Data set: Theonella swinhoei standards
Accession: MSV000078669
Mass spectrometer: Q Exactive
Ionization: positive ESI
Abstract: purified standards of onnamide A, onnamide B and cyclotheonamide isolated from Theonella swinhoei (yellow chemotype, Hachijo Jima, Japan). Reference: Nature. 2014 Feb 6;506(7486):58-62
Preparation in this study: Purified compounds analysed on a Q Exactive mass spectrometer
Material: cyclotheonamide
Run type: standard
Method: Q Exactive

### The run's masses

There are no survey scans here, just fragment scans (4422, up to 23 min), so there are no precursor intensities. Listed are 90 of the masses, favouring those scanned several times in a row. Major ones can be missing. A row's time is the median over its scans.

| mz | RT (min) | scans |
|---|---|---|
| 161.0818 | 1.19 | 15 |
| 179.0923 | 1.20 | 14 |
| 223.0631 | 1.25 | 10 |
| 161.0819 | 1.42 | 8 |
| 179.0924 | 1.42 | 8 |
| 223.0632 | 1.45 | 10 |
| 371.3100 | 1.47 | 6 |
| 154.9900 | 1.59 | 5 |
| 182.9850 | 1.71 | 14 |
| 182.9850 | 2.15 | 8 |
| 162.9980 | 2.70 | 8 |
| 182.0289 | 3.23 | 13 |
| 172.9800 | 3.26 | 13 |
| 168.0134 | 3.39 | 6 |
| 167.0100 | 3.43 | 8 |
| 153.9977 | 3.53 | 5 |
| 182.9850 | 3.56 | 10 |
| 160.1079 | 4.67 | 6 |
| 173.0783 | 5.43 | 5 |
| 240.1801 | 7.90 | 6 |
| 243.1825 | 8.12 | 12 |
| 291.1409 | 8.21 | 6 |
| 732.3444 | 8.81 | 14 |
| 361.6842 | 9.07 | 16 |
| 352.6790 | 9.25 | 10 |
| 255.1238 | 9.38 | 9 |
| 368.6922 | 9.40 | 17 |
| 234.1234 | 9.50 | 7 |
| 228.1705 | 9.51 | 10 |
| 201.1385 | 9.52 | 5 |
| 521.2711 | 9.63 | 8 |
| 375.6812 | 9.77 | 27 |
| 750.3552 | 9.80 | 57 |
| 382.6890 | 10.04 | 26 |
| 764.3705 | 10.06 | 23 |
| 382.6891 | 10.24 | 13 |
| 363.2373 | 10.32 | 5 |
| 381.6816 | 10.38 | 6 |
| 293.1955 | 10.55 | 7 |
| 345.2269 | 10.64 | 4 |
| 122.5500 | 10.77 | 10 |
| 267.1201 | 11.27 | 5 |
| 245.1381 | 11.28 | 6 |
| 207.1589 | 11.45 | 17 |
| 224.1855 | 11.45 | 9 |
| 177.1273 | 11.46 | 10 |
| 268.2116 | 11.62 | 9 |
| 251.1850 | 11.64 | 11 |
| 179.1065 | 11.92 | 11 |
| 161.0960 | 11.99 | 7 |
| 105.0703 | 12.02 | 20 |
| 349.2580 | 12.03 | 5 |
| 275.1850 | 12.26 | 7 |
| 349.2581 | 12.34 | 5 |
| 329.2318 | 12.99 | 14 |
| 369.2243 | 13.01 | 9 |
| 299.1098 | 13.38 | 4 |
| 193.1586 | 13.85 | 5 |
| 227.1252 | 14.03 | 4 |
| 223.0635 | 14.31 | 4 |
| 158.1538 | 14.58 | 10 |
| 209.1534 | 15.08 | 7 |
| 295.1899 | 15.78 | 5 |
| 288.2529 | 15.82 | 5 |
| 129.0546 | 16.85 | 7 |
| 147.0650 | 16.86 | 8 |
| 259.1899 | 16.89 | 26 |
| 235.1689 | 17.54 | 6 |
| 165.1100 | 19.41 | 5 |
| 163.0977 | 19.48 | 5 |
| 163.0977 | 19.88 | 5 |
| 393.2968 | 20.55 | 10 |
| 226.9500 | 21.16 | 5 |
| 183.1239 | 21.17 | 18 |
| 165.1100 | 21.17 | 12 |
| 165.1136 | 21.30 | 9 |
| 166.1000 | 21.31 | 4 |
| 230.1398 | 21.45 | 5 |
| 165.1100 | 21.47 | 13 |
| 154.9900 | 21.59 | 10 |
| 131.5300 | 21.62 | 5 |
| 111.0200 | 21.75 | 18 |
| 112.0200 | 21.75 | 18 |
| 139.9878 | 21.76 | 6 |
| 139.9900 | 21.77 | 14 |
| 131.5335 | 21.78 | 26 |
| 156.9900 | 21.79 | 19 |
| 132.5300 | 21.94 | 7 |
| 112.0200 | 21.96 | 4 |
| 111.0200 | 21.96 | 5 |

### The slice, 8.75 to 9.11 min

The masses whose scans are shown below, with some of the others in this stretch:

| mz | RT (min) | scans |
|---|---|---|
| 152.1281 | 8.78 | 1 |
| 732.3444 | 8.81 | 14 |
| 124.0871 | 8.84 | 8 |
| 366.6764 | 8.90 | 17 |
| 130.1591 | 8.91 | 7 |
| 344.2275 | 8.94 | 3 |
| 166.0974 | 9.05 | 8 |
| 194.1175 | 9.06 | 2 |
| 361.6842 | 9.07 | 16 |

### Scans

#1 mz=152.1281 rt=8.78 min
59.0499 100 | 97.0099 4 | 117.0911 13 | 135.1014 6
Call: Fragment formulas: 135.1014 C6H15O3+, 117.0911 C6H13O2+, 59.0499 C3H7O+. C6H18NO3+; most likely C6H14O3 as [M+NH4]+. No structure assigned. Class: Organooxygen compounds.

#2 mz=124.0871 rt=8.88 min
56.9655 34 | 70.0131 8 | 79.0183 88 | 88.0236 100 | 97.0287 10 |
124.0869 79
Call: Ion formula probably C6H10N3+. May be an in-source fragment. Some main peaks are unassigned, so the spectrum may be mixed.

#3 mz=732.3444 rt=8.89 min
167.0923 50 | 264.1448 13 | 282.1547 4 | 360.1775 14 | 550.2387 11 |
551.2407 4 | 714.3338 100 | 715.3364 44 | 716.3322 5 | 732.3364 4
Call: C36H46N9O8+; most likely C36H45N9O8 as [M+H]+. No structure assigned.

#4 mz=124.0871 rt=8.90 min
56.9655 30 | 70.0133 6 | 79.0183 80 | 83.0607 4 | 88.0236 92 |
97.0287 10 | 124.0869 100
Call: Ion formula probably C6H10N3+. May be an in-source fragment. Some main peaks are unassigned, so the spectrum may be mixed.

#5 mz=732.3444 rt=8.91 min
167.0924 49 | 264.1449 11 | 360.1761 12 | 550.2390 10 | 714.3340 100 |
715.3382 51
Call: C36H46N9O8+; most likely C36H45N9O8 as [M+H]+. No structure assigned. Class: Carboxylic acids and derivatives.
Possible structures for C36H45N9O8 [M+H]+ (probability): 0.46 NC1=NC(=O)C2(O)C(NC(=O)C3CCCN3C(=O)C(CNC(=O)CC3NC(Cc4ccccc4)C(=O)NC3Cc3ccc(O)cc3)NC=O)CCCN12; 0.09 NC1=NC(=O)C2(O)C(NC(=O)C3CCCN3C(=O)C(CNC(=O)C(N)Cc3ccccc3)(NC=O)C(=O)C=CC(N)Cc3ccc(O)cc3)CCCN12; 0.07 NC1=NC(=O)C2(O)C(NC(=O)C3CCCN3C(=O)C(CNC(=O)C=CC(Cc3ccc(O)cc3)NC(=O)C(N)Cc3ccccc3)NC=O)CCCN12; 0.03 cyclotheonamide A, N=C(N)NCCCC1NC(=O)C2CCCN2C(=O)C(NC=O)CNC(=O)C=CC(Cc2ccc(O)cc2)NC(=O)C(Cc2ccccc2)NC(=O)C1=O; 0.35 not listed

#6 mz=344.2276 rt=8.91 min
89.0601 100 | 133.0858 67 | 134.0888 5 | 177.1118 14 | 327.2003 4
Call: C14H30O8, seen as [M+NH4]+; assigned to heptaethylene glycol, OCCOCCOCCOCCOCCOCCOCCO. Class: Organooxygen compounds.
Possible structures for C14H30O8 [M+NH4]+ (probability): 0.96 heptaethylene glycol, OCCOCCOCCOCCOCCOCCOCCO; 0.04 not listed

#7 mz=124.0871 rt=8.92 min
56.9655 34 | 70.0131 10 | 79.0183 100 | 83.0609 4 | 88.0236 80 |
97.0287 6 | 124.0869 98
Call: Ion formula probably C6H10N3+. May be an in-source fragment. Some main peaks are unassigned, so the spectrum may be mixed.

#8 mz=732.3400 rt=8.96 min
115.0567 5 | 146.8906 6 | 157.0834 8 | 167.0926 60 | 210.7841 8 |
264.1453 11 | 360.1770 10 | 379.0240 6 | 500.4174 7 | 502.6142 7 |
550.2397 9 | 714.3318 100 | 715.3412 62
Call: Losses from the precursor: H2O to 714.3318. Tentative formulas, best first: C32H55NNaO16+ 0.63. Top candidate: [M+Na]+ of C32H55NO16. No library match.

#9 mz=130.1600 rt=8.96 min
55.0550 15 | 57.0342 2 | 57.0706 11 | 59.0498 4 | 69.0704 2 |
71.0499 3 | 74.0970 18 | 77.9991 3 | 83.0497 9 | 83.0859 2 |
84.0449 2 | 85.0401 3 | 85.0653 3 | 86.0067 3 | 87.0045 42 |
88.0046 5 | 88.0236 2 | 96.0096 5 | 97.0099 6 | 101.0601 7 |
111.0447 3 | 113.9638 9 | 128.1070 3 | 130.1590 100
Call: Losses from the precursor: C4H8 to 74.0970. Ion formula probably C8H20N+.

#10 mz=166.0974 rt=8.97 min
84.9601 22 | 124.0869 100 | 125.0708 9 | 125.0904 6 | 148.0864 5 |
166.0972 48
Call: Losses from the precursor: C2H2O to 124.0869. C8H12N3O+; most likely C8H11N3O as [M+H]+. No structure assigned.
Possible structures for C8H11N3O [M+H]+ (probability): 0.08 N-(2,4-diaminophenyl)acetamide, CC(=O)Nc1ccc(N)cc1N; 0.05 CC(=O)Nc1cnc(C)nc1C (in silico); 0.03 N-(2,5-dimethylpyrimidin-4-yl)acetamide, CC(=O)Nc1nc(C)ncc1C (in silico); 0.84 not listed

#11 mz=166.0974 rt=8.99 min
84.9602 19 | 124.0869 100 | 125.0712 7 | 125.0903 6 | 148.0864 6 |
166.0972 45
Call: Losses from the precursor: C2H2O to 124.0869. Assigned ions: 125.0712 C6H9N2O+, 124.0869 C6H10N3+. C8H12N3O+; most likely C8H11N3O as [M+H]+. No structure assigned.
Possible structures for C8H11N3O [M+H]+ (probability): 0.08 N-(2,4-diaminophenyl)acetamide, CC(=O)Nc1ccc(N)cc1N; 0.05 CC(=O)Nc1cnc(C)nc1C (in silico); 0.03 N-(2,5-dimethylpyrimidin-4-yl)acetamide, CC(=O)Nc1nc(C)ncc1C (in silico); 0.84 not listed

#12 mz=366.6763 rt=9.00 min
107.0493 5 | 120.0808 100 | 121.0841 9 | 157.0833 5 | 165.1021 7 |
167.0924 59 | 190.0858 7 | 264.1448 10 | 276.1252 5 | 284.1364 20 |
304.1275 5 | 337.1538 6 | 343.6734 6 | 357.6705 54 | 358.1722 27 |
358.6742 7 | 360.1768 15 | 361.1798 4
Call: By mass alone: 120.0808 C8H10N+, 107.0493 C7H7O+. Possible markers: 120.0808 (phenylalanine immonium). No confident formula. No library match.

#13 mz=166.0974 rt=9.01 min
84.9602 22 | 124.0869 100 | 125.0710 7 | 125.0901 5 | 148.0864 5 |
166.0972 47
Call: Losses from the precursor: C2H2O to 124.0869. C8H12N3O+; most likely C8H11N3O as [M+H]+. No structure assigned.
Possible structures for C8H11N3O [M+H]+ (probability): 0.08 N-(2,4-diaminophenyl)acetamide, CC(=O)Nc1ccc(N)cc1N; 0.05 CC(=O)Nc1cnc(C)nc1C (in silico); 0.03 N-(2,5-dimethylpyrimidin-4-yl)acetamide, CC(=O)Nc1nc(C)ncc1C (in silico); 0.84 not listed

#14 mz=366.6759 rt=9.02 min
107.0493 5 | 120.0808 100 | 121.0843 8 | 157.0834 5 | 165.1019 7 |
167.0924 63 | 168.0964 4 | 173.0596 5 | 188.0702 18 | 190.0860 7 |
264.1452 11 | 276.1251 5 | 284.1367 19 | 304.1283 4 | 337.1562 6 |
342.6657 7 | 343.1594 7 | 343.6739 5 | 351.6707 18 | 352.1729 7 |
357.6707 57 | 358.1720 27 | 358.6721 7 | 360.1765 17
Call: By mass alone: 120.0808 C8H10N+, 107.0493 C7H7O+. Possible markers: 120.0808 (phenylalanine immonium). No confident formula. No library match.

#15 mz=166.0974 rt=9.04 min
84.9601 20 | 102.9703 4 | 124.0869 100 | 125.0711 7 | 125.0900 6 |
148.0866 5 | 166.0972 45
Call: Losses from the precursor: C2H2O to 124.0869. Fragments: 148.0866 C8H10N3+, 125.0711 C6H9N2O+, 124.0869 C6H10N3+. C8H12N3O+; most likely C8H11N3O as [M+H]+. No structure assigned.
Possible structures for C8H11N3O [M+H]+ (probability): 0.08 N-(2,4-diaminophenyl)acetamide, CC(=O)Nc1ccc(N)cc1N; 0.05 CC(=O)Nc1cnc(C)nc1C (in silico); 0.03 N-(2,5-dimethylpyrimidin-4-yl)acetamide, CC(=O)Nc1nc(C)ncc1C (in silico); 0.84 not listed

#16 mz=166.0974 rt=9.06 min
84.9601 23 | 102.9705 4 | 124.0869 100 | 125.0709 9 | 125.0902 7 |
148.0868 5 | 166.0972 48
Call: Losses from the precursor: C2H2O to 124.0869. C8H12N3O+; most likely C8H11N3O as [M+H]+. No structure assigned.
Possible structures for C8H11N3O [M+H]+ (probability): 0.08 N-(2,4-diaminophenyl)acetamide, CC(=O)Nc1ccc(N)cc1N; 0.05 CC(=O)Nc1cnc(C)nc1C (in silico); 0.03 N-(2,5-dimethylpyrimidin-4-yl)acetamide, CC(=O)Nc1nc(C)ncc1C (in silico); 0.84 not listed

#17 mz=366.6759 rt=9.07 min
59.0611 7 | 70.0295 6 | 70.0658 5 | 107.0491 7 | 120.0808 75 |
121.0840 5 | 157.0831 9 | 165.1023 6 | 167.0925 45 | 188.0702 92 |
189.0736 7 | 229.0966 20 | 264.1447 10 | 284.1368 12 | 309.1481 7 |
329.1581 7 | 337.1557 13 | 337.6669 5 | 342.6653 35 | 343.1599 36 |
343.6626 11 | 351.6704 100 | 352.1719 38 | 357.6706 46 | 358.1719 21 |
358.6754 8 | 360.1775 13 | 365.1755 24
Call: By mass alone: 120.0808 C8H10N+, 70.0295 C3H4NO+, 59.0611 C2H7N2+. Possible markers: 120.0808 (phenylalanine immonium). No confident formula. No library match.

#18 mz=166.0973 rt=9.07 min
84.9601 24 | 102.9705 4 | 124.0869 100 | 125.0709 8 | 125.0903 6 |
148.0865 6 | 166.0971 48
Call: Losses from the precursor: C2H2O to 124.0869. C8H12N3O+; most likely C8H11N3O as [M+H]+. No structure assigned.
Possible structures for C8H11N3O [M+H]+ (probability): 0.08 N-(2,4-diaminophenyl)acetamide, CC(=O)Nc1ccc(N)cc1N; 0.05 CC(=O)Nc1cnc(C)nc1C (in silico); 0.03 N-(2,5-dimethylpyrimidin-4-yl)acetamide, CC(=O)Nc1nc(C)ncc1C (in silico); 0.84 not listed

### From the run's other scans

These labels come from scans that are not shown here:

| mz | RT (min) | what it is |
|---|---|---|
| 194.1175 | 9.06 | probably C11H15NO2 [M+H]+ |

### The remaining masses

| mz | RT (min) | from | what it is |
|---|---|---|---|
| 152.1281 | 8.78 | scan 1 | probably C6H14O3 [M+NH4]+ |
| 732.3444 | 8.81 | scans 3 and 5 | probably C36H45N9O8 [M+H]+ |
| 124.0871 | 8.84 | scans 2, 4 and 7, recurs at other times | tentatively C6H10N3+ (the spectrum may be mixed) (perhaps background, or a peak's tail) |
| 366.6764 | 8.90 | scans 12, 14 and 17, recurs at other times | unlabelled (perhaps background, or a peak's tail) |
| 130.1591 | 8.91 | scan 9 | tentatively C8H20N+ |
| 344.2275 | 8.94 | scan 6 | heptaethylene glycol, C14H30O8 [M+NH4]+, usually a lab contaminant |
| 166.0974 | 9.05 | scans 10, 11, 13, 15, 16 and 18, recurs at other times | probably C8H11N3O [M+H]+ (perhaps background, or a peak's tail) |
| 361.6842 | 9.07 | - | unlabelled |